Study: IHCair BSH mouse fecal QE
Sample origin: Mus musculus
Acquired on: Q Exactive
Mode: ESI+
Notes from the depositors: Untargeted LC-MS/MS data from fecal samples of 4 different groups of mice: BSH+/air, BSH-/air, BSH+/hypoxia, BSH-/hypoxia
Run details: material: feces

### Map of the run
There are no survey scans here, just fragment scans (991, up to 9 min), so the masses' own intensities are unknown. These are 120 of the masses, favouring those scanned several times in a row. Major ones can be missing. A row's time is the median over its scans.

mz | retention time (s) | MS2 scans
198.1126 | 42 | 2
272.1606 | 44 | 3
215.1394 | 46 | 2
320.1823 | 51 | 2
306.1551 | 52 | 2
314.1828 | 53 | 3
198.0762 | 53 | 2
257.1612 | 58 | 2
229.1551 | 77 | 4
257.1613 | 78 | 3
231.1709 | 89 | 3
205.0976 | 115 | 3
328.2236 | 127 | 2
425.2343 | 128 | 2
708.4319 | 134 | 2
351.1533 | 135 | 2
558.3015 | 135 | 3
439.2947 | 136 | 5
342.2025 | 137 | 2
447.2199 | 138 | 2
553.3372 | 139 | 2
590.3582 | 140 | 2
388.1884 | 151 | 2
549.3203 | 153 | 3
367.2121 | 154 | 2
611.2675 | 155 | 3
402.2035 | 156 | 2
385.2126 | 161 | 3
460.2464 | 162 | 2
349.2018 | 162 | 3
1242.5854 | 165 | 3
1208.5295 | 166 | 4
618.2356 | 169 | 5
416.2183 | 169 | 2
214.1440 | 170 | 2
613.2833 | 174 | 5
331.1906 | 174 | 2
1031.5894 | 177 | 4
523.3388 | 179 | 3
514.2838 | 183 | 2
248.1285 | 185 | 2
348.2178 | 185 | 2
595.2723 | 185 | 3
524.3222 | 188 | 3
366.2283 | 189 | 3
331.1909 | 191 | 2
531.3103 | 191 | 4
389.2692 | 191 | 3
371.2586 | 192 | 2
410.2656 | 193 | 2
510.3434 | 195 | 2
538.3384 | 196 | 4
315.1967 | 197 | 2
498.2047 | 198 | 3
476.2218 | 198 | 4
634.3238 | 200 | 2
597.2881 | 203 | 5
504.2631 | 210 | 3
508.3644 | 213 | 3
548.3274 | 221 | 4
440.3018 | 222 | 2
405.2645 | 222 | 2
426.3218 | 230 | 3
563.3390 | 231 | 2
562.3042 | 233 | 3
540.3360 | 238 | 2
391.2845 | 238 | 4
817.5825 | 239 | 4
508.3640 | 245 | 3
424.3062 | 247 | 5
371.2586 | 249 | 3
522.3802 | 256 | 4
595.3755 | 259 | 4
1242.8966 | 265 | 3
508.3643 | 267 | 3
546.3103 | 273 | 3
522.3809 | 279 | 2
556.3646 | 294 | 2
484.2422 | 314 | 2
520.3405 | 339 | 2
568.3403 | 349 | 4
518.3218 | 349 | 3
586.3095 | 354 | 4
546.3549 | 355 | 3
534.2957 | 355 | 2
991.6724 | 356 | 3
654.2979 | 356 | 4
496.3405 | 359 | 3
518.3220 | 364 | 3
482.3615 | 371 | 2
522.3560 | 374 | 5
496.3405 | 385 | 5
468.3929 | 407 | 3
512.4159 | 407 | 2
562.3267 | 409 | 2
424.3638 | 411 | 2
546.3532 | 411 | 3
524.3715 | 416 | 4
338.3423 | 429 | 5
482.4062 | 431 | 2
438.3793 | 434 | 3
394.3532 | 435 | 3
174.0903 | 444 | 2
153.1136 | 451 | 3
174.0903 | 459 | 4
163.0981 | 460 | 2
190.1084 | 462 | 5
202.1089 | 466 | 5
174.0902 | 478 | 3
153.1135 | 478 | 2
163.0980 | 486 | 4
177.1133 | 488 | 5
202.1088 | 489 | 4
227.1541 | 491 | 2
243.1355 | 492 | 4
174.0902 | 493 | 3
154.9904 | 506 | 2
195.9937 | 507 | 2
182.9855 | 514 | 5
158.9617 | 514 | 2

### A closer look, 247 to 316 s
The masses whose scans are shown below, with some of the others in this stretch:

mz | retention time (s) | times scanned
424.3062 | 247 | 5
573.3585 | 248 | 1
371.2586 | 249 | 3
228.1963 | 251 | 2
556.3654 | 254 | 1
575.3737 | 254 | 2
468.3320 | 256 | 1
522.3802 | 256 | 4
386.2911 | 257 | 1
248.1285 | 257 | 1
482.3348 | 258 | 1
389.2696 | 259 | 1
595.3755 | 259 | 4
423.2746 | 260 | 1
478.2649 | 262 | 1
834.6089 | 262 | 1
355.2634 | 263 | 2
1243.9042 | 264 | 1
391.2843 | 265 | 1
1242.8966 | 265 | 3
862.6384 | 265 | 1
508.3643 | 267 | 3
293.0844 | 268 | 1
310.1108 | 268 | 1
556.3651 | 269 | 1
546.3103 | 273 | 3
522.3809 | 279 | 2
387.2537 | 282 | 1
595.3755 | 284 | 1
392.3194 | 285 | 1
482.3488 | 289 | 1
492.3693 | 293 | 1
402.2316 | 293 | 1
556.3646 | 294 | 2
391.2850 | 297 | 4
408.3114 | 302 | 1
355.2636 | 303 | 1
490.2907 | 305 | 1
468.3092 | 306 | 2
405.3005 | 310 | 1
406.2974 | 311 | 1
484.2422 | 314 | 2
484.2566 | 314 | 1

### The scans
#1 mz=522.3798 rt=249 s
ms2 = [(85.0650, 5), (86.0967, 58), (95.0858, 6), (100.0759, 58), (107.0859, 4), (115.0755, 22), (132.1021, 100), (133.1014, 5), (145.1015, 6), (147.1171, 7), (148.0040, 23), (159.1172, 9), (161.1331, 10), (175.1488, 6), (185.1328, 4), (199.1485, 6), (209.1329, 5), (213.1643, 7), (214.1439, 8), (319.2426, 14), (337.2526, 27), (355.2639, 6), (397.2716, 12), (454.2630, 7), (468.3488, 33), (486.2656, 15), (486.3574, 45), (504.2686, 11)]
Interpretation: Ion C30H52NO6+, likely [M+H]+ of C30H51NO6; structure open. Likely class: Steroids and steroid derivatives.
Candidates for C30H51NO6 [M+H]+, with the chance of each:
CC(C)CC(NC(=O)CCC(C)C1CCC2C3C(O)C(O)C4CC(O)CCC4(C)C3CCC12C)C(=O)O (in silico) 0.20
Ile/Leu-gMCA, CCC(C)C(NC(=O)CCC(C)C1CCC2C3C(O)C(O)C4CC(O)CCC4(C)C3CCC12C)C(=O)O (in silico) 0.03
something else 0.77

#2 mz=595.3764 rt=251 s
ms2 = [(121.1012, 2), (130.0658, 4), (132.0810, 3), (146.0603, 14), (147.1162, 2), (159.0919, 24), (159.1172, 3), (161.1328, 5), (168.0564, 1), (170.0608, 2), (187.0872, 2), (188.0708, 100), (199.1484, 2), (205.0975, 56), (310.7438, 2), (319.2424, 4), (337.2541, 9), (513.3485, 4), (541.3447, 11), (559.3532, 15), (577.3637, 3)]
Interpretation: Ion C35H51N2O6+, likely [M+H]+ of C35H50N2O6; structure open.

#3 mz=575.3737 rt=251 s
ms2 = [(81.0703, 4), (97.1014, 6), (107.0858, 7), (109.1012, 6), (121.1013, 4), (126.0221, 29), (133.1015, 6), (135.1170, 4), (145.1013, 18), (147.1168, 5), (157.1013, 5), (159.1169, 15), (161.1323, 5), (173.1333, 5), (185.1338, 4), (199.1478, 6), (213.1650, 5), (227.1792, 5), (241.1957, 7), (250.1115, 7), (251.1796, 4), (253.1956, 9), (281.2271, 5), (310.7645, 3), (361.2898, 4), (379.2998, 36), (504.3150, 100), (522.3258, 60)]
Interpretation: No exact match. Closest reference: trihydroxycholestanoic acid, CC(CCCC(C)C1CCC2C3C(O)CC4CC(O)CCC4(C)C3CC(O)C12C)C(=O)O ([M+NH4]+ 468.3684), shifted by +107.0041 (+C2H5NO2S). Ion C29H55N2O7S+, neutral C29H51NO7S. Most simply taurine added as an amide, position undetermined. Treat the relationship as a lead only.

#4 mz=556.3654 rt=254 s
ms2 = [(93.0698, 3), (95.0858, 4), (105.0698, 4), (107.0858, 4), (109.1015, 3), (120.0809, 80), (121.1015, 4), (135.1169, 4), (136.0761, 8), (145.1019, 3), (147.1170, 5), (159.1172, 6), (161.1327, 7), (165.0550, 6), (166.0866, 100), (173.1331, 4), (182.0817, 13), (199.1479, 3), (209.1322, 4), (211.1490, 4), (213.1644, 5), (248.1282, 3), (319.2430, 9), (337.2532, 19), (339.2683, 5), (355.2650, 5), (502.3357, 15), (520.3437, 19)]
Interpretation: [M+H]+ of C33H49NO6: Phe-CA, CC(CCC(=O)NC(Cc1ccccc1)C(=O)O)C1CCC2C3C(O)CC4CC(O)CCC4(C)C3CC(O)C12C, or an isomer much like it.

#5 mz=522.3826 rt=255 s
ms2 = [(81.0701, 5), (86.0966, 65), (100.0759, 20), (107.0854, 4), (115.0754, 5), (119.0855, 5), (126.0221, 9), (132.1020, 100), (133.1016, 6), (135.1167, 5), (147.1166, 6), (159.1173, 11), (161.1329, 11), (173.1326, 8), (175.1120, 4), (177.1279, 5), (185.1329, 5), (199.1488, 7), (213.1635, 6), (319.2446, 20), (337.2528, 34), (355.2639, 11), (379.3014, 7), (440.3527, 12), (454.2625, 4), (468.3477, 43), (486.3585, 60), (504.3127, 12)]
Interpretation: Ion C30H52NO6+, likely [M+H]+ of C30H51NO6; structure open. Likely class: Steroids and steroid derivatives.
Candidates for C30H51NO6 [M+H]+, with the chance of each:
CC(C)CC(NC(=O)CCC(C)C1CCC2C3C(O)C(O)C4CC(O)CCC4(C)C3CCC12C)C(=O)O (in silico) 0.20
Ile/Leu-gMCA, CCC(C)C(NC(=O)CCC(C)C1CCC2C3C(O)C(O)C4CC(O)CCC4(C)C3CCC12C)C(=O)O (in silico) 0.03
something else 0.77

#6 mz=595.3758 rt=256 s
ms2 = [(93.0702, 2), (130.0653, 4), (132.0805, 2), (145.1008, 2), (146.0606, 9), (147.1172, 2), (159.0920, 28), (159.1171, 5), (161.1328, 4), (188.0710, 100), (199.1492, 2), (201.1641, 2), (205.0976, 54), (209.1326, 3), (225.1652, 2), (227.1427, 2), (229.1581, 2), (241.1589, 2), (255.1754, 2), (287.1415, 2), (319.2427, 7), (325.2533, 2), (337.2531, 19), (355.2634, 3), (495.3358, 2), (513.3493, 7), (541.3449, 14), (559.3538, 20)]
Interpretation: Ion C35H51N2O6+, likely [M+H]+ of C35H50N2O6; structure open. Likely class: Steroids and steroid derivatives.

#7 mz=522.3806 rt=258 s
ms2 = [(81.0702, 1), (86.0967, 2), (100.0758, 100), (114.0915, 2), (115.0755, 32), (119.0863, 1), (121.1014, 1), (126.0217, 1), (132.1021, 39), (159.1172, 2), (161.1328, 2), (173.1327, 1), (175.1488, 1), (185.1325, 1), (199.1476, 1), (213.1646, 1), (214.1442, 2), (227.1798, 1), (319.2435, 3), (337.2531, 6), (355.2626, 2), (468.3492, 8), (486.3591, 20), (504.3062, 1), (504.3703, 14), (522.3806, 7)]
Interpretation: Ion C30H52NO6+, likely [M+H]+ of C30H51NO6; structure open. Likely class: Steroids and steroid derivatives.
Candidates for C30H51NO6 [M+H]+, with the chance of each:
COC(=O)CCCCNC(=O)CCC(C)C1CCC2C3C(O)CC4CC(O)CCC4(C)C3CC(O)C12C (in silico) 0.05
COC(=O)C(NC(=O)CCC(C)C1CCC2C3C(O)CC4CC(O)CCC4(C)C3CC(O)C12C)C(C)C 0.05
CCOC(=O)CCCNC(=O)CCC(C)C1CCC2C3C(O)CC4CC(O)CCC4(C)C3CC(O)C12C 0.03
something else 0.87

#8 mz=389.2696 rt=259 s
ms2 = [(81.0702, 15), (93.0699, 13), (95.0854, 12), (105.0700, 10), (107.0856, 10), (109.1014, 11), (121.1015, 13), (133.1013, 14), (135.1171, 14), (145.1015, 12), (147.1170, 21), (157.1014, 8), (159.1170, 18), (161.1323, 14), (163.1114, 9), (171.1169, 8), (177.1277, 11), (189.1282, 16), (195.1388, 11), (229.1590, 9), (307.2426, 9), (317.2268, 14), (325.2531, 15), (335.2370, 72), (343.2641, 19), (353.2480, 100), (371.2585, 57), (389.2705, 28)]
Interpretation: Ion formula C24H37O4+; adduct and structure open. Likely class: Steroids and steroid derivatives.

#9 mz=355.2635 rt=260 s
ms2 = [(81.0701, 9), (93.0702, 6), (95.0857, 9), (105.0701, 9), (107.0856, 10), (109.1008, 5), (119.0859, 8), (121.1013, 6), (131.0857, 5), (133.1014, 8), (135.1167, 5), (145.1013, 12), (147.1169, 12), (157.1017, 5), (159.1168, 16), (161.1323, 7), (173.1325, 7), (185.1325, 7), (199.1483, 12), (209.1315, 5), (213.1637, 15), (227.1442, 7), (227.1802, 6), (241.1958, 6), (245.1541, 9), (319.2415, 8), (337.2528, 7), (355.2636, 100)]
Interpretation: Ion formula C24H35O2+; adduct and structure open.

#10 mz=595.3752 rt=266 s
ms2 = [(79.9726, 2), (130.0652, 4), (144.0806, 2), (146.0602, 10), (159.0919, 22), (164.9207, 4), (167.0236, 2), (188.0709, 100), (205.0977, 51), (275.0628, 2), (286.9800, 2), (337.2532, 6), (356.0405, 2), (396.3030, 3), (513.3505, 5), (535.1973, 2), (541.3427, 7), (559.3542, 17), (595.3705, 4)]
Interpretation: Ion C35H51N2O6+, likely [M+H]+ of C35H50N2O6; structure open. Likely class: Steroids and steroid derivatives.

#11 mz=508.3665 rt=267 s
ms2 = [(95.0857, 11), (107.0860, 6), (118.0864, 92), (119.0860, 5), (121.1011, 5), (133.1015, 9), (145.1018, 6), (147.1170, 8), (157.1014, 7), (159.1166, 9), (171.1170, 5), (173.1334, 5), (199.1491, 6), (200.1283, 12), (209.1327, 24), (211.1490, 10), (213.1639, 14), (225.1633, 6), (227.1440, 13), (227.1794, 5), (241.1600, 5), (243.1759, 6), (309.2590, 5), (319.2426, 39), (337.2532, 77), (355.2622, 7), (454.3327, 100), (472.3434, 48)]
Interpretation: C29H49NO6, seen as [M+H]+. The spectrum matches Val-CA, CC(C)C(NC(=O)CCC(C)C1CCC2C3C(O)CC4CC(O)CCC4(C)C3CC(O)C12C)C(=O)O (MSI level 2). The spectrum does not separate it from Val-gMCA (CC(C)C(NC(=O)CCC(C)C1CCC2C3C(O)C(O)C4CC(O)CCC4(C)C3CCC12C)C(=O)O).

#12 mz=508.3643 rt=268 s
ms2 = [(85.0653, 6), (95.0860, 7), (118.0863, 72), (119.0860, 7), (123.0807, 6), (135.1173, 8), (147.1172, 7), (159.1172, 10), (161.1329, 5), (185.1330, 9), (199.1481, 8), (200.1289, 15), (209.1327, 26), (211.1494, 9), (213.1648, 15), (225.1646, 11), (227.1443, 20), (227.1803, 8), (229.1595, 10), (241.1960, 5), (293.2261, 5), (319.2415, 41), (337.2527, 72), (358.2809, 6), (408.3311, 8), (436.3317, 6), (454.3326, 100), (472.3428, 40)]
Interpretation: Val-CA, C29H49NO6, [M+H]+, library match (level 2). SMILES CC(C)C(NC(=O)CCC(C)C1CCC2C3C(O)CC4CC(O)CCC4(C)C3CC(O)C12C)C(=O)O

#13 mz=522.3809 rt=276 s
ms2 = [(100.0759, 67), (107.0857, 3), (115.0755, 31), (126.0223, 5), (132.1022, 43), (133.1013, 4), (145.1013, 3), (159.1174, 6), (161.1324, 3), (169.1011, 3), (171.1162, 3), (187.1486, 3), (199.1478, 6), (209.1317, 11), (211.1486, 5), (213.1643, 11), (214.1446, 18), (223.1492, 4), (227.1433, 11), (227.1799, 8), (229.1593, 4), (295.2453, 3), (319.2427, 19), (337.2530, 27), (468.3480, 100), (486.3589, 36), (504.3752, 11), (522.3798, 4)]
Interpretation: Ion C30H52NO6+, likely [M+H]+ of C30H51NO6; structure open. Likely class: Steroids and steroid derivatives.
Candidates for C30H51NO6 [M+H]+, with the chance of each:
COC(=O)CCCCNC(=O)CCC(C)C1CCC2C3C(O)CC4CC(O)CCC4(C)C3CC(O)C12C (in silico) 0.05
COC(=O)C(NC(=O)CCC(C)C1CCC2C3C(O)CC4CC(O)CCC4(C)C3CC(O)C12C)C(C)C 0.05
CCOC(=O)CCCNC(=O)CCC(C)C1CCC2C3C(O)CC4CC(O)CCC4(C)C3CC(O)C12C 0.03
something else 0.87

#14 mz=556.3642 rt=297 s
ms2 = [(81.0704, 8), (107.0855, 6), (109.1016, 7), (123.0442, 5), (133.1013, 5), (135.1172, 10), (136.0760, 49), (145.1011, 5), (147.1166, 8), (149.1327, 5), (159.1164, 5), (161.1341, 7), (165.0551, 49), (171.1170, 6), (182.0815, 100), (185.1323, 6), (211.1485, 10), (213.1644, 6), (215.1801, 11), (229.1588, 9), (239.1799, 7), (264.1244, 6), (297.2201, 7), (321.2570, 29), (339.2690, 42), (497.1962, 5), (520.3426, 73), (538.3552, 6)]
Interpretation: Neutral formula C33H49NO6 ([M+H]+); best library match Tyr-DCA, SMILES CC(CCC(=O)NC(Cc1ccc(O)cc1)C(=O)O)C1CCC2C3CCC4CC(O)CCC4(C)C3CC(O)C12C. The isomer Tyr-CDCA (CC(CCC(=O)NC(Cc1ccc(O)cc1)C(=O)O)C1CCC2C3C(O)CC4CC(O)CCC4(C)C3CCC12C) fits about as well.

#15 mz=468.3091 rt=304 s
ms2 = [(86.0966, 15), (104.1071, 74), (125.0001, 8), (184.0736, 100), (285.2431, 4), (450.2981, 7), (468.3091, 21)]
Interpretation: lysophosphatidylcholine; LPC 14:0; C22H46NO7P; [M+H]+. Branching and the place of the chain on the backbone are not determined.

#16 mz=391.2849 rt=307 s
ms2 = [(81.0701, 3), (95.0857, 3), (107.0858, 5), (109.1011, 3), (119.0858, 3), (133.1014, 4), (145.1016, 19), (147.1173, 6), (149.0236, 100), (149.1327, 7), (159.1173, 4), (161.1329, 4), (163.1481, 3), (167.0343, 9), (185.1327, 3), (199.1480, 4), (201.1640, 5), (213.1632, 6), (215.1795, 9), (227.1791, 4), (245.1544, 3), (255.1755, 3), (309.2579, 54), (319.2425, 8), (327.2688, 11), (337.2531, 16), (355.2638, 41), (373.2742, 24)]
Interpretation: C24H38O4, seen as [M+H]+. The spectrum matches 12-Ketolithocholic acid, CC(CCC(=O)O)C1CCC2C3CCC4CC(O)CCC4(C)C3CC(=O)C12C (MSI level 2).

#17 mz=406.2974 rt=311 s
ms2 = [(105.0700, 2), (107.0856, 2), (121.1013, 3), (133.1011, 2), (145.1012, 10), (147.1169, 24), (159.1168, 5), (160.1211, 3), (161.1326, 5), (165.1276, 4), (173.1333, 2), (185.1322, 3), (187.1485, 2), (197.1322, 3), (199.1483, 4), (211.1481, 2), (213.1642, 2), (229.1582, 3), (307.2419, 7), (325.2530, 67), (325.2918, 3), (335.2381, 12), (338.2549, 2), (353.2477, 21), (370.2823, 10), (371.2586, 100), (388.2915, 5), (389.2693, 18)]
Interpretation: Likely 3,12-Diketocholanic acid, CC(CCC(=O)O)C1CCC2C3CCC4CC(=O)CCC4(C)C3CC(=O)C12C (C24H36O4, [M+NH4]+).
Candidates for C24H36O4 [M+NH4]+, with the chance of each:
3,12-Diketocholanic acid, CC(CCC(=O)O)C1CCC2C3CCC4CC(=O)CCC4(C)C3CC(=O)C12C 0.71
3,7-Diketocholanic acid, CC(CCC(=O)O)C1CCC2C3C(=O)CC4CC(=O)CCC4(C)C3CCC12C 0.05
something else 0.24

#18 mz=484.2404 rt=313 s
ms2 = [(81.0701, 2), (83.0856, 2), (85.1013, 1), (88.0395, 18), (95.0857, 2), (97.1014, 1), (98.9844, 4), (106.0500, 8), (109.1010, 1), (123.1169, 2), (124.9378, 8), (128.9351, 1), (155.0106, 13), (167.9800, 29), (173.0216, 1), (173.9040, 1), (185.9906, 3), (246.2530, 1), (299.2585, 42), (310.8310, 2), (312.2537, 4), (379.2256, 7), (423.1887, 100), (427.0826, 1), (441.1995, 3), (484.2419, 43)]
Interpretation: Fragments with one fitting formula: 106.0500 C3H8NO3+, 88.0395 C3H6NO2+.

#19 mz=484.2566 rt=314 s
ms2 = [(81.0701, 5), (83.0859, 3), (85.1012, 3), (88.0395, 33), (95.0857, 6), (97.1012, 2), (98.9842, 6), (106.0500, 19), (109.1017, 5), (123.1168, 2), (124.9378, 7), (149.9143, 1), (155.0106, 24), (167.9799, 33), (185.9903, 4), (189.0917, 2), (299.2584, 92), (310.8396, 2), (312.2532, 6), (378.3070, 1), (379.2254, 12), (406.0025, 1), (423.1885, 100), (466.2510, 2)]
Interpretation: Fragments with one fitting formula: 106.0500 C3H8NO3+, 95.0857 C7H11+, 88.0395 C3H6NO2+.

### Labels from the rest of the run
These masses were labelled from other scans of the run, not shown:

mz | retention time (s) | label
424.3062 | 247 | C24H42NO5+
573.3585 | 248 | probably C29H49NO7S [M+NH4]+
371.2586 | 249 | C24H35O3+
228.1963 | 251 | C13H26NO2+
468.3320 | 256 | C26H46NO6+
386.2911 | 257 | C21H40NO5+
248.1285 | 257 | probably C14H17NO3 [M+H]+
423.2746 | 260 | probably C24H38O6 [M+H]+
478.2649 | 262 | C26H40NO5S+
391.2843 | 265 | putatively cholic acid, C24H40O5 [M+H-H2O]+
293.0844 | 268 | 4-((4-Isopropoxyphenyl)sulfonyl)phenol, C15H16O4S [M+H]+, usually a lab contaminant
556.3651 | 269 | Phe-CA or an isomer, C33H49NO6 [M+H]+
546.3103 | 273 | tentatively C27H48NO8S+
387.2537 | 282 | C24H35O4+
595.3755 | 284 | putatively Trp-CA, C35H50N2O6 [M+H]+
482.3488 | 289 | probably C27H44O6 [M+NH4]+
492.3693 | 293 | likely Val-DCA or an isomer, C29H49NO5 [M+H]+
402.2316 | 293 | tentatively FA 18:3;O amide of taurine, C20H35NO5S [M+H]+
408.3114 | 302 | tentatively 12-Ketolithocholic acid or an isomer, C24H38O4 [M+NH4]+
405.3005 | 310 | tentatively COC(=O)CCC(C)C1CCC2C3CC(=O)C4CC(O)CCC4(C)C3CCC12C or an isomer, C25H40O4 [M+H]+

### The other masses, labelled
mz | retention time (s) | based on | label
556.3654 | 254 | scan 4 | Phe-CA or an isomer, C33H49NO6 [M+H]+
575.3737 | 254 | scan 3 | probably C29H51NO7S [M+NH4]+
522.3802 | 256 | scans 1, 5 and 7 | probably C30H51NO6 [M+H]+
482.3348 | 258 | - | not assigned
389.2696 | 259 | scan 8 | C24H37O4+
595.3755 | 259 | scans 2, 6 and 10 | probably C35H50N2O6 [M+H]+
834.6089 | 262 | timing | probably [2M+NH4]+ of the molecule that gives 391.2843 (putatively cholic acid)
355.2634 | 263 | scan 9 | C24H35O2+
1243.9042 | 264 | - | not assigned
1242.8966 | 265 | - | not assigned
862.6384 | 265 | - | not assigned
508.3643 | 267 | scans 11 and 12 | putatively Val-CA or an isomer, C29H49NO6 [M+H]+
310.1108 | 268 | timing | probably [M+NH4]+ of the molecule that gives 293.0844 (4-((4-Isopropoxyphenyl)sulfonyl)phenol), usually a lab contaminant
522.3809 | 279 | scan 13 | probably C30H51NO6 [M+H]+
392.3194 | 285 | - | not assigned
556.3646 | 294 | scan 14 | putatively Tyr-DCA or an isomer, C33H49NO6 [M+H]+
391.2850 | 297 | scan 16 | putatively 12-Ketolithocholic acid, C24H38O4 [M+H]+
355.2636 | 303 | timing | probably [M+H-2H2O]+ of the molecule that gives 408.3114 (tentatively 12-Ketolithocholic acid or an isomer)
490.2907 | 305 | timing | probably [M+Na]+ of the molecule that gives 468.3092 (LPC 14:0)
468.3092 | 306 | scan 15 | LPC 14:0, C22H46NO7P [M+H]+
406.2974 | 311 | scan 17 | likely 3,12-Diketocholanic acid, C24H36O4 [M+NH4]+
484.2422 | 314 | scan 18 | not assigned
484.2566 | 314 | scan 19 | not assigned

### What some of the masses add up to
- At 265 s, 2 masses probably come from one molecule, putatively cholic acid (C24H40O5): 391.2843 [M+H-H2O]+ and 834.6089 [2M+NH4]+.
- At 268 s, 2 masses probably come from one molecule, 4-((4-Isopropoxyphenyl)sulfonyl)phenol (C15H16O4S), usually a lab contaminant: 293.0844 [M+H]+ and 310.1108 [M+NH4]+.
- At 302 s, 2 masses probably come from one molecule, tentatively 12-Ketolithocholic acid or an isomer (C24H38O4): 408.3114 [M+NH4]+ and 355.2636 [M+H-2H2O]+.
- At 306 s, 2 masses probably come from one molecule, LPC 14:0 (C22H46NO7P): 468.3092 [M+H]+ and 490.2907 [M+Na]+.